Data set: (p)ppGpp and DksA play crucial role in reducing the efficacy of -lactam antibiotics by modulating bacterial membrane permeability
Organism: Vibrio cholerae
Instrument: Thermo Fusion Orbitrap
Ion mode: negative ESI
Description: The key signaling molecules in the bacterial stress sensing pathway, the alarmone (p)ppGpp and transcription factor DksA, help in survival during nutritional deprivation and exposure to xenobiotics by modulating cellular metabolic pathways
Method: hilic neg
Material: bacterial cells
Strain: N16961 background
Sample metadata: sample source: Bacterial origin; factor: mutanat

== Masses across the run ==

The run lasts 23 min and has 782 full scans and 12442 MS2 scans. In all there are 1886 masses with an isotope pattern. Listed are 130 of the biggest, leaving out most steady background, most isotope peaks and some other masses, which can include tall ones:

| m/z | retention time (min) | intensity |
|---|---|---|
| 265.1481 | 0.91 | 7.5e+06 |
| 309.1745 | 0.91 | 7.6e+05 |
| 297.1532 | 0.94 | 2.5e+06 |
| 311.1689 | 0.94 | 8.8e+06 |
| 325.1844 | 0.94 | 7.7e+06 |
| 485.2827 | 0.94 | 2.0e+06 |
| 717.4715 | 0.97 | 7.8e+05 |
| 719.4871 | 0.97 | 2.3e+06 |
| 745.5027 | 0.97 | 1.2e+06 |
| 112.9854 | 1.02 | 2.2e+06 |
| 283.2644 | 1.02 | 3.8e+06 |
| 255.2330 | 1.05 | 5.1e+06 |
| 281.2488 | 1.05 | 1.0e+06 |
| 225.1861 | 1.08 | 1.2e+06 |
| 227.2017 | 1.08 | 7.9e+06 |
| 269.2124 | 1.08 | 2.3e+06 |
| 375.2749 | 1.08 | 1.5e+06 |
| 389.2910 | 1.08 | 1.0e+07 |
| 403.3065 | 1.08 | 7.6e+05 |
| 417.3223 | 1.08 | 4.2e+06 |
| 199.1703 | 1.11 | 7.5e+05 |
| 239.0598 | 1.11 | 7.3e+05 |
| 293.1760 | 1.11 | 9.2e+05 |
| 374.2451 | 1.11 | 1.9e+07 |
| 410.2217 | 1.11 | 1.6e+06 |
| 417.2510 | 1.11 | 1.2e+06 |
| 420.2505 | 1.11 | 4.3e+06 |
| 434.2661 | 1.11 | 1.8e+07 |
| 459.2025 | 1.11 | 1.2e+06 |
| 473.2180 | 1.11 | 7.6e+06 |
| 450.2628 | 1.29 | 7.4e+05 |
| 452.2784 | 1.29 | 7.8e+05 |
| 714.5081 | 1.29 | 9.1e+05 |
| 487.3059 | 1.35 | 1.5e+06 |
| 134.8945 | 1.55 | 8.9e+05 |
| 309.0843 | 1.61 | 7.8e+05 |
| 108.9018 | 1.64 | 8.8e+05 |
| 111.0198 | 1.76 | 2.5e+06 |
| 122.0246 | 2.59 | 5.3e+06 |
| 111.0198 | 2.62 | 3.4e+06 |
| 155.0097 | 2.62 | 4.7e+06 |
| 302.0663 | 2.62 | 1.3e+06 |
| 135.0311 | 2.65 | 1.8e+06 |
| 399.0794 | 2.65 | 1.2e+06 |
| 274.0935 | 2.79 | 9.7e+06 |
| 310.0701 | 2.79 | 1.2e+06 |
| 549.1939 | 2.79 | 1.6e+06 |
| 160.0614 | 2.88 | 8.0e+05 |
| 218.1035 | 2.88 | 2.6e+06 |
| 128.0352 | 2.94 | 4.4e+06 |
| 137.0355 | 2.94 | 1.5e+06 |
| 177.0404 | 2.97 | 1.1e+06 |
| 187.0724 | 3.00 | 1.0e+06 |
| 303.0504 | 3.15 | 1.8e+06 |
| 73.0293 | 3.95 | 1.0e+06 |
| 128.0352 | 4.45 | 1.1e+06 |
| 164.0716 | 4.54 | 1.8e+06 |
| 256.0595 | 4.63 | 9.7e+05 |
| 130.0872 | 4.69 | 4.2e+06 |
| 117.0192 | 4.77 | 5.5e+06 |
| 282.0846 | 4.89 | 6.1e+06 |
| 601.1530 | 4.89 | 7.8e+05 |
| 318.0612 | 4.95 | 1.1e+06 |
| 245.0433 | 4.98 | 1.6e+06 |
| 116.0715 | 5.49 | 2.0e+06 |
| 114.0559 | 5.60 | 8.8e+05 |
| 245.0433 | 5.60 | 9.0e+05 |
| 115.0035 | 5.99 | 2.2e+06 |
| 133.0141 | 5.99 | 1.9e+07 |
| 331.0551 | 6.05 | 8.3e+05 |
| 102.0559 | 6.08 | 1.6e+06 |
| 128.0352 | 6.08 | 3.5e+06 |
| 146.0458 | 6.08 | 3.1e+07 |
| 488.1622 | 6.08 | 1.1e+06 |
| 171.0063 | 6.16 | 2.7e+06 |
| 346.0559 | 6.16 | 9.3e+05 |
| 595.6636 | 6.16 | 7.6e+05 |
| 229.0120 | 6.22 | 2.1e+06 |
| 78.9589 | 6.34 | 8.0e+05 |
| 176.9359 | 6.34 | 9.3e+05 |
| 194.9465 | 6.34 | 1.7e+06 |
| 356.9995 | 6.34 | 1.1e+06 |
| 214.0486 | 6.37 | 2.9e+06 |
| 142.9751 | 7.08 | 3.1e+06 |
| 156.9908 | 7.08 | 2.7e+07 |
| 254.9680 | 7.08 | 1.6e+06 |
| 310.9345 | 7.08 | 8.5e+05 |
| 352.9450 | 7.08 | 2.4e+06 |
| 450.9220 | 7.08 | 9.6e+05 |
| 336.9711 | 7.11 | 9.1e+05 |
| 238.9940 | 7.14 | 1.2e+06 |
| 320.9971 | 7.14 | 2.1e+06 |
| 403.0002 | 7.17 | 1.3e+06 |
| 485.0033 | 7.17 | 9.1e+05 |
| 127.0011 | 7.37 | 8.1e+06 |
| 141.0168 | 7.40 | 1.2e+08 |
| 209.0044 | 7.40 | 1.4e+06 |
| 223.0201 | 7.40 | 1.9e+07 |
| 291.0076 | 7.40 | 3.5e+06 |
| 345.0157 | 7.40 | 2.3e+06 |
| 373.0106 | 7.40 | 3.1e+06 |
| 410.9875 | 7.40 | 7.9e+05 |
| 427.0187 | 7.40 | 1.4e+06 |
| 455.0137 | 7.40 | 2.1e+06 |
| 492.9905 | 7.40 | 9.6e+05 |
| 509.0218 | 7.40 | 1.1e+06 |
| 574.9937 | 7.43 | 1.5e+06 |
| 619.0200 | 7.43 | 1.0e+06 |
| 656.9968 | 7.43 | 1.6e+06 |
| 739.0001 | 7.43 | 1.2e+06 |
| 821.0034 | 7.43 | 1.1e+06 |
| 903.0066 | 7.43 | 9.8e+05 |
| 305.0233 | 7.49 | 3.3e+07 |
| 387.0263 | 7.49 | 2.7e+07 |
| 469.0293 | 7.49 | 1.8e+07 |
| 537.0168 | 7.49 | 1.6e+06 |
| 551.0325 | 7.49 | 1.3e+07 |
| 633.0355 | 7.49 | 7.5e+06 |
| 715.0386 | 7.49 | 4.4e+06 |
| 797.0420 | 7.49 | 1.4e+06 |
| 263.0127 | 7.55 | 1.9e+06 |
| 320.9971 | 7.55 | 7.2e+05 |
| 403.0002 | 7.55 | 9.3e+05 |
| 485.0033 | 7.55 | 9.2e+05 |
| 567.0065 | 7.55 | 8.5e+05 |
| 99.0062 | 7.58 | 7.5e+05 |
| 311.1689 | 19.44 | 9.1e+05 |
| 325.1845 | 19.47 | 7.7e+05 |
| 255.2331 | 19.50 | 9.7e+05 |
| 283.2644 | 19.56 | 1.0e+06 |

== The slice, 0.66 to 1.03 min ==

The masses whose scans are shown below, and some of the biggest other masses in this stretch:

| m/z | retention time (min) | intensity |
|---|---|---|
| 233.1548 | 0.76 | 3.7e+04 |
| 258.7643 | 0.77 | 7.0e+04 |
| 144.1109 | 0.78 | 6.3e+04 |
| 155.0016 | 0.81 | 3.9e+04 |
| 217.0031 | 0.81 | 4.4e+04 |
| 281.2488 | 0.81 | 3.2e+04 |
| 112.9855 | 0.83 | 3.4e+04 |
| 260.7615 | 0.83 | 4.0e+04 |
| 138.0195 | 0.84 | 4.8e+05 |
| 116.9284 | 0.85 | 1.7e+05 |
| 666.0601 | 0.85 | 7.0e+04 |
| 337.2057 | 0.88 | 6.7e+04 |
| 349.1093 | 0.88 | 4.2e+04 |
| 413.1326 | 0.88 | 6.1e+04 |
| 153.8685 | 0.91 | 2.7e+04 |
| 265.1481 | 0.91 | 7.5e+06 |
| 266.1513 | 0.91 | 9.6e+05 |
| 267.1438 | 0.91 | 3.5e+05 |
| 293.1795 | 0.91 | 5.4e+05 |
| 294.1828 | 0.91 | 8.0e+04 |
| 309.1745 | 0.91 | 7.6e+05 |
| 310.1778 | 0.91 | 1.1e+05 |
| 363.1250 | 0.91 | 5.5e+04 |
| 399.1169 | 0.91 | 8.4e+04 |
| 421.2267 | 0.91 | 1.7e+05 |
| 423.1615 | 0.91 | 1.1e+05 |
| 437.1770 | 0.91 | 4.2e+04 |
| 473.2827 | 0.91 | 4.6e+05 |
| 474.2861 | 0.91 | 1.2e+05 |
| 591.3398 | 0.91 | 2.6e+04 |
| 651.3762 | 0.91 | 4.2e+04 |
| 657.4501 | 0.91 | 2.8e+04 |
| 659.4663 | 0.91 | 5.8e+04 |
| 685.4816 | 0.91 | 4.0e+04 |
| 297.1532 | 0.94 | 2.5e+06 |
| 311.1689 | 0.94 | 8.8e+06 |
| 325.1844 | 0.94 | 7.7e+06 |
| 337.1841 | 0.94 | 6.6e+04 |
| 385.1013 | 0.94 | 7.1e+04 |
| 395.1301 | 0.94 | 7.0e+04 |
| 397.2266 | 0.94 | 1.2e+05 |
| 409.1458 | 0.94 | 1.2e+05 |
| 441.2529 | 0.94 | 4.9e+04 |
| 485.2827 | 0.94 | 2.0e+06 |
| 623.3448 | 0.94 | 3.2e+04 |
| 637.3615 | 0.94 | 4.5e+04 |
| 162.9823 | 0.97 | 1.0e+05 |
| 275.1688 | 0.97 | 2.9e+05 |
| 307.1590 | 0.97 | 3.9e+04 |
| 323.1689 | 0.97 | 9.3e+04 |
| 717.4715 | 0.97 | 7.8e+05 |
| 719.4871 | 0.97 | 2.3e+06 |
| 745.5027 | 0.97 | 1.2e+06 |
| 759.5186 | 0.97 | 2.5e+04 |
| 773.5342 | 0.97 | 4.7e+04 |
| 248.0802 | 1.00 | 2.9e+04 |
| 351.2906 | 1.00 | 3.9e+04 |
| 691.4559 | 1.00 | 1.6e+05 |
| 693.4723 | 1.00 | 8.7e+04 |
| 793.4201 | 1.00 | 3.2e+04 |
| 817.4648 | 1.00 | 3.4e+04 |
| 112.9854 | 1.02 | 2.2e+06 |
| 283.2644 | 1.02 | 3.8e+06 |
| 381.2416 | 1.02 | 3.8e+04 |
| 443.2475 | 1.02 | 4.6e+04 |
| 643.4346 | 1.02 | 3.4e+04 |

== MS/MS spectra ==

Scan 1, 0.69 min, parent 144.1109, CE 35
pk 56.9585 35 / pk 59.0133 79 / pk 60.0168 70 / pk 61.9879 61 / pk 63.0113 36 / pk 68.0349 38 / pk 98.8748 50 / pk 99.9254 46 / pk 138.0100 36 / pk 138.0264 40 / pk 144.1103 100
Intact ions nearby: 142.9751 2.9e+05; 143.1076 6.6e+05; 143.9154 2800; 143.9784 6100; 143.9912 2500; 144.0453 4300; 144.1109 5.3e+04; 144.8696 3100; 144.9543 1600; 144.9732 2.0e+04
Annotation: Tentative composition C8H15O2-. What was isolated is the M+1 isotope of that ion.

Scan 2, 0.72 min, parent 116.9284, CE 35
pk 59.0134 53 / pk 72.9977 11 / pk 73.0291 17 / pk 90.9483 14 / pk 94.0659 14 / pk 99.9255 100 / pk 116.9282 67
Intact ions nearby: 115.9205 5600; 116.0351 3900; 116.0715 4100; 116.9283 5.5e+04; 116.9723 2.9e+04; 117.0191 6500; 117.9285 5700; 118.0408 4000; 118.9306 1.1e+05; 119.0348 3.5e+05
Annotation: Unknown.

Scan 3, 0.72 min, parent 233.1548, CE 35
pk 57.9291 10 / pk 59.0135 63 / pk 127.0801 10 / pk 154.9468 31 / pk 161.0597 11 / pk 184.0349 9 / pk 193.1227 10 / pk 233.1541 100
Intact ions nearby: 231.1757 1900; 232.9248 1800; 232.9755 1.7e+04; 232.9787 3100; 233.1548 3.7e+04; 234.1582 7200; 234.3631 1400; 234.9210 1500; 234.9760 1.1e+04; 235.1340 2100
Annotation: Ion C15H21O2-, likely [M-H]- of C15H22O2; structure open. Estimated probability 0.80.
Peaks: m/z 59.0135 C2H3O2-; m/z 161.0597 C10H9O2- loss of C5H12; m/z 193.1227 C12H17O2- loss of C3H4; m/z 233.1541 precursor

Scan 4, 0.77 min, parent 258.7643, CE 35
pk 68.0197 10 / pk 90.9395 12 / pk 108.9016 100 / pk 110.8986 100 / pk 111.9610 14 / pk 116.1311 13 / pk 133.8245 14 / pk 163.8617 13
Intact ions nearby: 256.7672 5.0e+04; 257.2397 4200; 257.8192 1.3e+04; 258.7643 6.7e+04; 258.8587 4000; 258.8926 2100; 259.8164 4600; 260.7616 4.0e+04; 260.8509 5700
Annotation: Likely inorganic or metal-containing ion. Estimated probability 0.65.

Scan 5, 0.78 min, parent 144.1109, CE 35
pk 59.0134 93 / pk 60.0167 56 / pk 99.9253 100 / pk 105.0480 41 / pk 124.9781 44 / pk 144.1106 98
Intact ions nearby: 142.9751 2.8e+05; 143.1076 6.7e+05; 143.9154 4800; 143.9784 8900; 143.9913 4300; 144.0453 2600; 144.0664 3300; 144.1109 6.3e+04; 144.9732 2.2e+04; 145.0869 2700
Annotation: The ion is C8H15O2-. What was isolated is the M+1 isotope of that ion.

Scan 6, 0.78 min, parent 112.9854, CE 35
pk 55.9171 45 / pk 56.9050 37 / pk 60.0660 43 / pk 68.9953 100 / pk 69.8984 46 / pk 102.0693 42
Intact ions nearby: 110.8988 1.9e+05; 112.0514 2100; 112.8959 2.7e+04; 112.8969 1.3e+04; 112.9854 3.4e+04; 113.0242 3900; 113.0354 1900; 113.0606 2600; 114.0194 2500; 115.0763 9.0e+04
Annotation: [M-H]- of C2HF3O2; best candidate, uncertain: Trifluoroacetic acid, O=C(O)C(F)(F)F. Some main peaks are unassigned, so the spectrum may be mixed. The spectrum may be mixed.

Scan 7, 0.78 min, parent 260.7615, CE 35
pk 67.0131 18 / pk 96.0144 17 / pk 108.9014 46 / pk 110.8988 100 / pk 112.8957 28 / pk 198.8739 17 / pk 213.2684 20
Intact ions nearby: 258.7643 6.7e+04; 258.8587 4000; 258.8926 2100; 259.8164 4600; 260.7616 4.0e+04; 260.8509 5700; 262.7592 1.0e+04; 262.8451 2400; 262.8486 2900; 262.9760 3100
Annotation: Likely inorganic or metal-containing ion. A better scan would help confirm this. Estimated probability 0.78.

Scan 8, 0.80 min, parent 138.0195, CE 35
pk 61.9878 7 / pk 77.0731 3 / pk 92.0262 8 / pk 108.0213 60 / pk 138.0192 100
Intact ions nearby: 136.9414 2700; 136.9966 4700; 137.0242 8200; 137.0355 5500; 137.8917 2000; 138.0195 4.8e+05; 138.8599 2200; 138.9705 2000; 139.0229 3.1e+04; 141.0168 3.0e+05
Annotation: The ion is C6H4NO3-.

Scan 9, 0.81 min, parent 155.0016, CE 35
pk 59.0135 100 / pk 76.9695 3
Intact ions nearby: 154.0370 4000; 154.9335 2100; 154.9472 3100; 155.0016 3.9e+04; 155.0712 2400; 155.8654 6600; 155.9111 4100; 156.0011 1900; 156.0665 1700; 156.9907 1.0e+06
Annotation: Tentative composition C3H7O5S-. This spectrum alone may not be enough to confirm it. Estimated probability 0.82.
Peaks: m/z 59.0135 C2H3O2- loss of CH4O3S
Candidates for C3H8O5S [M-H]-, with the chance of each: LLQ, O=S(=O)(O)CC(O)CO: 0.45; 2,2-dihydroxypropane-1-sulfonic acid, CC(O)(O)CS(=O)(=O)O: 0.03; other: 0.52

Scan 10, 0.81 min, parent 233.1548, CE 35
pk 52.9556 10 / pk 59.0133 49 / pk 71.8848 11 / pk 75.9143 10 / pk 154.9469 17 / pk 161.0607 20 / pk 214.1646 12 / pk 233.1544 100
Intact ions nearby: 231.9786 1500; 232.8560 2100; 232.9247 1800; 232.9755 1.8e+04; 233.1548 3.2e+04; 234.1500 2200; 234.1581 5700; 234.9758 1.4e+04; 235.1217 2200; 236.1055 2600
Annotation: The ion is C15H21O2-. A better scan would help confirm this. Estimated probability 0.97.
Peaks: m/z 59.0133 C2H3O2-; m/z 161.0607 C10H9O2- loss of C5H12; m/z 233.1544 precursor

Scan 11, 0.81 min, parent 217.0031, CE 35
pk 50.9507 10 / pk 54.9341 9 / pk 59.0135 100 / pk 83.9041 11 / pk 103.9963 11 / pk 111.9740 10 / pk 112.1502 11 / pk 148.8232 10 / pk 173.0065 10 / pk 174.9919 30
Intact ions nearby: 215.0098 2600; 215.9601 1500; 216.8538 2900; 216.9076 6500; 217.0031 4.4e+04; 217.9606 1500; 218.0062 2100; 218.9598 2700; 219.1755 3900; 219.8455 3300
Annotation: Formula candidates: C4H11O6P2-, score 0.17. Losses from the precursor: C2H2O to 174.9919.

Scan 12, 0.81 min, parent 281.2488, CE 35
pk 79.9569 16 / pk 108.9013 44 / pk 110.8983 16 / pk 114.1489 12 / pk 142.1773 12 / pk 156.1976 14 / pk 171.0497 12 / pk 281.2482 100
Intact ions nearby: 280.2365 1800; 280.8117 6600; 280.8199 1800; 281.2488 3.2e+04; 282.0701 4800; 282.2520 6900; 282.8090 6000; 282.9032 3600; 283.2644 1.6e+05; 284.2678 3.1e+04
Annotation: Tentative composition C18H33O2-. Some main peaks are unassigned, so the spectrum may be mixed.

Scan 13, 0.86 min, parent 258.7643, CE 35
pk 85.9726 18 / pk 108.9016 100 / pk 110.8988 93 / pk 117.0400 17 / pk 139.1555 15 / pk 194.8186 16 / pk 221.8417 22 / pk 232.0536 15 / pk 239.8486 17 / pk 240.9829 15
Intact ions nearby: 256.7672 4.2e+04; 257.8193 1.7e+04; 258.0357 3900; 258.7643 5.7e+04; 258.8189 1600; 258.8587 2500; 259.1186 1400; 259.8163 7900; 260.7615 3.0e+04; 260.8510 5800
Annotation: Likely inorganic or metal-containing ion. Estimated probability 0.80.

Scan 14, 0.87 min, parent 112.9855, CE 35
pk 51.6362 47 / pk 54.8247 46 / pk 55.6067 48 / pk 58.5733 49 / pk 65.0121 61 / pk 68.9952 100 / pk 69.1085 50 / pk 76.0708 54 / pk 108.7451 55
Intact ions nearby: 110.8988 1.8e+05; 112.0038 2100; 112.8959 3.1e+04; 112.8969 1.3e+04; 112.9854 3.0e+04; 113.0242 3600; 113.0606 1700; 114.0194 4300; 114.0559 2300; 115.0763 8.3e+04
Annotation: Tentative composition C2F3O2-. Some main peaks are unassigned, so the spectrum may be mixed. The spectrum may be mixed.

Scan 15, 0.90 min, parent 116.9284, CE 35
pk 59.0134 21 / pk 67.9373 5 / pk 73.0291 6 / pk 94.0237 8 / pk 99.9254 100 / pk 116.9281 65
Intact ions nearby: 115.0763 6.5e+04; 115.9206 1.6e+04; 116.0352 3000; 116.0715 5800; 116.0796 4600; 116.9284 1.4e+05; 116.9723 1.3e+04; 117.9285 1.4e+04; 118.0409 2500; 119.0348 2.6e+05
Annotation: No confident match or formula.

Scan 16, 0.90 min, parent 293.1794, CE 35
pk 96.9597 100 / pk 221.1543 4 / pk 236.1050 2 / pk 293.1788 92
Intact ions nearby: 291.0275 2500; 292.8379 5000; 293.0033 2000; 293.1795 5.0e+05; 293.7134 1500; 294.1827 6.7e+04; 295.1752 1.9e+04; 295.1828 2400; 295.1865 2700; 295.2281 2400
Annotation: Ion C14H29O4S-, likely [M-H]- of C14H30O4S; structure open. Estimated probability 0.99. Class: Organic sulfuric acids and derivatives.
Peaks: m/z 96.9597 HO4S-; m/z 221.1543 C14H21O2-; m/z 293.1788 precursor

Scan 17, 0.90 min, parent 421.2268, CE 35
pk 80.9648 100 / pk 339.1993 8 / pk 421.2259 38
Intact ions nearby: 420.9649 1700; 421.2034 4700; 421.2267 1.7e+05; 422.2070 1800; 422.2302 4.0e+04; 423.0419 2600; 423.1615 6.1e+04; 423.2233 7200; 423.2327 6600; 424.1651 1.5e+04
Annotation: Ion C20H37O7S-, likely [M-H]- of C20H38O7S; structure open. Estimated probability 0.91. Class: Fatty Acyls. A better scan would help confirm this.
Peaks: m/z 80.9648 HO3S-; m/z 339.1993 C19H31O3S-; m/z 421.2259 precursor

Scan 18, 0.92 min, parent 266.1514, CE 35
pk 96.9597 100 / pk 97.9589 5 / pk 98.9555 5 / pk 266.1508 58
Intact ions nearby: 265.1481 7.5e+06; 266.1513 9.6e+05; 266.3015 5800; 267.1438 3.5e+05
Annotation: [M-H]- of C12H26O4S; probably Dodecyl sulfate, CCCCCCCCCCCCOS(=O)(=O)O or a near isomer. Estimated probability 0.85. Class: Organic sulfuric acids and derivatives. What was isolated is the M+1 isotope of that ion.

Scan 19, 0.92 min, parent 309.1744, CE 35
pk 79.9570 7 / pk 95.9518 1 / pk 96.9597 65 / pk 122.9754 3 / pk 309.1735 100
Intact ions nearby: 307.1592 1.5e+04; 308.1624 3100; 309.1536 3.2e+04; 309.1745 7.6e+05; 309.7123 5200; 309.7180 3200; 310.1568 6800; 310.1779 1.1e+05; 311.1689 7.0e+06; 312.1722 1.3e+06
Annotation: [M-H]- of C14H30O5S; probably C12-ae1s (tentative), CCCCCCCCCCCCOCCOS(=O)(=O)O or a near isomer. Estimated probability 0.81. Class: Organic sulfuric acids and derivatives.
Peaks: m/z 96.9597 HO4S-; m/z 122.9754 C2H3O4S-; m/z 309.1735 precursor

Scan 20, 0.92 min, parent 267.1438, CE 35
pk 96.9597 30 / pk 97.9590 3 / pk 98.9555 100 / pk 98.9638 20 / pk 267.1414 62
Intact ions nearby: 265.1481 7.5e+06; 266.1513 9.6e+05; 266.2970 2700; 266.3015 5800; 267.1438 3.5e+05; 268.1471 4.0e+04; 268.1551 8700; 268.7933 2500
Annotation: Likely inorganic or metal-containing ion. Estimated probability 0.80.

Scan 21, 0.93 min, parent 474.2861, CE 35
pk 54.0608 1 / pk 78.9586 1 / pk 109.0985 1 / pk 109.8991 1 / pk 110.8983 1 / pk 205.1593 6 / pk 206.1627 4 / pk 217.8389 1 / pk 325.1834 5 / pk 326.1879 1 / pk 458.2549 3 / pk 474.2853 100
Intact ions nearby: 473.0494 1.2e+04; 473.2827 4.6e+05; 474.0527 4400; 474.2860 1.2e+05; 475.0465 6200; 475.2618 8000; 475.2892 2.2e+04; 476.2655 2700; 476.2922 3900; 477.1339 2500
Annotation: Tentative composition C27H40NO6-. A better scan would help confirm this. Estimated probability 0.87.
Peaks: m/z 205.1593 C14H21O-; m/z 325.1834 C24H23N-•; m/z 474.2853 precursor

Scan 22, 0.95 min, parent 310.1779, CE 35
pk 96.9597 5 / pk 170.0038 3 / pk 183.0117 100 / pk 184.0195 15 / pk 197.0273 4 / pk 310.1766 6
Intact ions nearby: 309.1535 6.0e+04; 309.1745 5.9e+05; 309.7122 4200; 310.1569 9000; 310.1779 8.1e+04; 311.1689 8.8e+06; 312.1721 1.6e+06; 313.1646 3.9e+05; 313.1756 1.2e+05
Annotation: The ion is C14H29O5S-. What was isolated is the M+1 isotope of that ion.

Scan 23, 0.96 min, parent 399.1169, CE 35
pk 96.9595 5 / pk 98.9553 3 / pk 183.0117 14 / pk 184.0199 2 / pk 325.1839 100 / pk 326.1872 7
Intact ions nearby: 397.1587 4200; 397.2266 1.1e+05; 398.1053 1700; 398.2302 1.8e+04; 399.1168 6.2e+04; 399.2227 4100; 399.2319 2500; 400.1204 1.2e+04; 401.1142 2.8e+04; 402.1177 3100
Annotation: Likely copper adduct ion: CuC18H28N2O2S-. Estimated probability 0.56.

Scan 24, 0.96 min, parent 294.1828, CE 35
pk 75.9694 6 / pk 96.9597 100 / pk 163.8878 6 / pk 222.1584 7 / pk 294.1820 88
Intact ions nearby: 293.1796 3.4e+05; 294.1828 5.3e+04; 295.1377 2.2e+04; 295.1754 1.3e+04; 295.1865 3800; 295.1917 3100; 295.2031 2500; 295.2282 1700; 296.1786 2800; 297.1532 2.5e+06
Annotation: Ion C14H29O4S-, likely [M-H]- of C14H30O4S; structure open. Estimated probability 0.90. Class: Organic sulfuric acids and derivatives. What was isolated is the M+1 isotope of that ion.

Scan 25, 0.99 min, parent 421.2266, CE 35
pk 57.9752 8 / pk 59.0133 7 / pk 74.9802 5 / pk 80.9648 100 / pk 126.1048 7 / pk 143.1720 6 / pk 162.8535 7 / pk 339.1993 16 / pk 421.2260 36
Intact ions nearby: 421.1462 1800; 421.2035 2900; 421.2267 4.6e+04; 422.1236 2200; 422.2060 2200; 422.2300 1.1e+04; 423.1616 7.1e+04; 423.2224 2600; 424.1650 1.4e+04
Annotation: Ion C20H37O7S-, likely [M-H]- of C20H38O7S; structure open. Estimated probability 0.90. Class: Fatty Acyls.
Peaks: m/z 59.0133 C2H3O2-; m/z 80.9648 HO3S-; m/z 339.1993 C19H31O3S-; m/z 421.2260 precursor
Candidates for C20H38O7S [M-H]-, with the chance of each: Docusate, CCCCC(CC)COC(=O)CC(C(=O)OCC(CC)CCCC)S(=O)(=O)O: 0.19; 1,4-dioctoxy-1,4-dioxobutane-2-sulfonic acid, CCCCCCCCOC(=O)CC(C(=O)OCCCCCCCC)S(=O)(=O)O: 0.05; other: 0.76

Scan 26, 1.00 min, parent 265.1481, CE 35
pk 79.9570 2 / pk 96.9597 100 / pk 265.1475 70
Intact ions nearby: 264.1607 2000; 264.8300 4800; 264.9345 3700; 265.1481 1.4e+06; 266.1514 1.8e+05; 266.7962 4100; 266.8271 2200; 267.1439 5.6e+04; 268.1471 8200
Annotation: Dodecyl sulfate, CCCCCCCCCCCCOS(=O)(=O)O or a close isomer (C12H26O4S, [M-H]-). Estimated probability 0.91. Class: Organic sulfuric acids and derivatives.
Peaks: m/z 96.9597 HO4S-; m/z 265.1475 precursor

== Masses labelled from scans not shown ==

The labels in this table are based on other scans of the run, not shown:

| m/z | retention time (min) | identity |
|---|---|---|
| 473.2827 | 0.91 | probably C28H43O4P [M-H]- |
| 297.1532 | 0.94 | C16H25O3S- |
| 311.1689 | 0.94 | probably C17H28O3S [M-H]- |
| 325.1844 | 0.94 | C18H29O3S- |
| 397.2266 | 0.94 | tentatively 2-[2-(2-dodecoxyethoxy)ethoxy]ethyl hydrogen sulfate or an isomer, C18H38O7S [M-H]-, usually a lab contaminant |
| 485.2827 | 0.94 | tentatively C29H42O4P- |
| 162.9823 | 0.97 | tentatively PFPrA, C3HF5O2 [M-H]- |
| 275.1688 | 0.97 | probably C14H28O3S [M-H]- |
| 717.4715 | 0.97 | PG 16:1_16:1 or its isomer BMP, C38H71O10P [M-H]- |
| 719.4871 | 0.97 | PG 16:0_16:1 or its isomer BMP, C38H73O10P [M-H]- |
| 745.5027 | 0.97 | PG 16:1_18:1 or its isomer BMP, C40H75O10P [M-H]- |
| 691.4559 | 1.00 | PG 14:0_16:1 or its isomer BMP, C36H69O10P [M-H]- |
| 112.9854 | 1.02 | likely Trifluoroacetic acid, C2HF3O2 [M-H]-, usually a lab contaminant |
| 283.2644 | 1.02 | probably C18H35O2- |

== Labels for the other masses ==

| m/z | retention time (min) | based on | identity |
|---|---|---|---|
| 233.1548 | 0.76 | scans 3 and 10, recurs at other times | probably C15H22O2 [M-H]- (perhaps background, or a peak's tail) |
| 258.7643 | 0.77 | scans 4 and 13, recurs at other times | probably an inorganic or metal-containing ion (perhaps background, or a peak's tail) |
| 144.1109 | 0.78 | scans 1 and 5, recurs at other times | perhaps an isotope peak of C8H15O2- (perhaps background, or a peak's tail) |
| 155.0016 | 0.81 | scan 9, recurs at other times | tentatively C3H7O5S- (perhaps background, or a peak's tail) |
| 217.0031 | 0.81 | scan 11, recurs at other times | unlabelled (perhaps background, or a peak's tail) |
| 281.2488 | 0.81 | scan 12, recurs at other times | tentatively C18H33O2- (the spectrum may be mixed) (perhaps background, or a peak's tail) |
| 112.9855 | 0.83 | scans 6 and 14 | tentatively Trifluoroacetic acid, C2HF3O2 [M-H]- (the spectrum may be mixed), usually a lab contaminant |
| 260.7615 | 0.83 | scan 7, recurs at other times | probably an inorganic or metal-containing ion (perhaps background, or a peak's tail) |
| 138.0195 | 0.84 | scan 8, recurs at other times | probably C6H4NO3- (perhaps background, or a peak's tail) |
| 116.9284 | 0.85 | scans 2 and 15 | unlabelled |
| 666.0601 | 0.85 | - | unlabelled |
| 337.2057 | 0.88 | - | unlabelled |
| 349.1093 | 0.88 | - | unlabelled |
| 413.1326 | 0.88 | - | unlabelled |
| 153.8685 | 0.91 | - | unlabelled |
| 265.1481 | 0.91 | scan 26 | Dodecyl sulfate or an isomer, C12H26O4S [M-H]-, usually a lab contaminant |
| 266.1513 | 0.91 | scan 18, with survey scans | probably an isotope peak of 265.1481 |
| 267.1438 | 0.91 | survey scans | probably an isotope peak of 265.1481 |
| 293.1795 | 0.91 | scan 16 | probably C14H30O4S [M-H]- |
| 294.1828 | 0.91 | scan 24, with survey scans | probably an isotope peak of 293.1795 |
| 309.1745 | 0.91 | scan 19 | likely C12-ae1s (tentative) or an isomer, C14H30O5S [M-H]-, usually a lab contaminant |
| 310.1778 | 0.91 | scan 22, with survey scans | probably an isotope peak of 309.1745 |
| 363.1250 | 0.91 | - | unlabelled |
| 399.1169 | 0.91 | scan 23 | probably a copper adduct ion |
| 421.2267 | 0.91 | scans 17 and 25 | probably C20H38O7S [M-H]- |
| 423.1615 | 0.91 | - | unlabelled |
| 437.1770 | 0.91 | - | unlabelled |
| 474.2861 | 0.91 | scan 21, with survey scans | probably an isotope peak of 473.2827, and not the ion that its scan alone suggests |
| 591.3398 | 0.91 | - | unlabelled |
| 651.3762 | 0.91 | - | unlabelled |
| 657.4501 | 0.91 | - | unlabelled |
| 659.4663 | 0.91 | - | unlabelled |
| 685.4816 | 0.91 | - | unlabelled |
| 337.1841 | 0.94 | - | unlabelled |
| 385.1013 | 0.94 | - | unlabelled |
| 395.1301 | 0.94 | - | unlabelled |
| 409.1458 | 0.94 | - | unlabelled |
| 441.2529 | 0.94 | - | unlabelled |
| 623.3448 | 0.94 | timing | probably [2M-H]- of the molecule that gives 311.1689 (C17H28O3S) |
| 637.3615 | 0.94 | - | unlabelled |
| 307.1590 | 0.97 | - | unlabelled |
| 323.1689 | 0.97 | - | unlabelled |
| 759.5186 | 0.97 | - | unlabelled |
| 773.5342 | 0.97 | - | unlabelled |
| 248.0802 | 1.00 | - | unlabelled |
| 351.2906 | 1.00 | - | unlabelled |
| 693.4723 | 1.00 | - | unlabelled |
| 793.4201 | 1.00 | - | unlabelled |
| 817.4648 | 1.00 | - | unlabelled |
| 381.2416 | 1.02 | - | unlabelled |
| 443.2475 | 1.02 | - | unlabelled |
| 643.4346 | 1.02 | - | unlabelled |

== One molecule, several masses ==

- At 0.94 min, 2 masses probably come from one molecule, C17H28O3S: 311.1689 [M-H]- and 623.3448 [2M-H]-.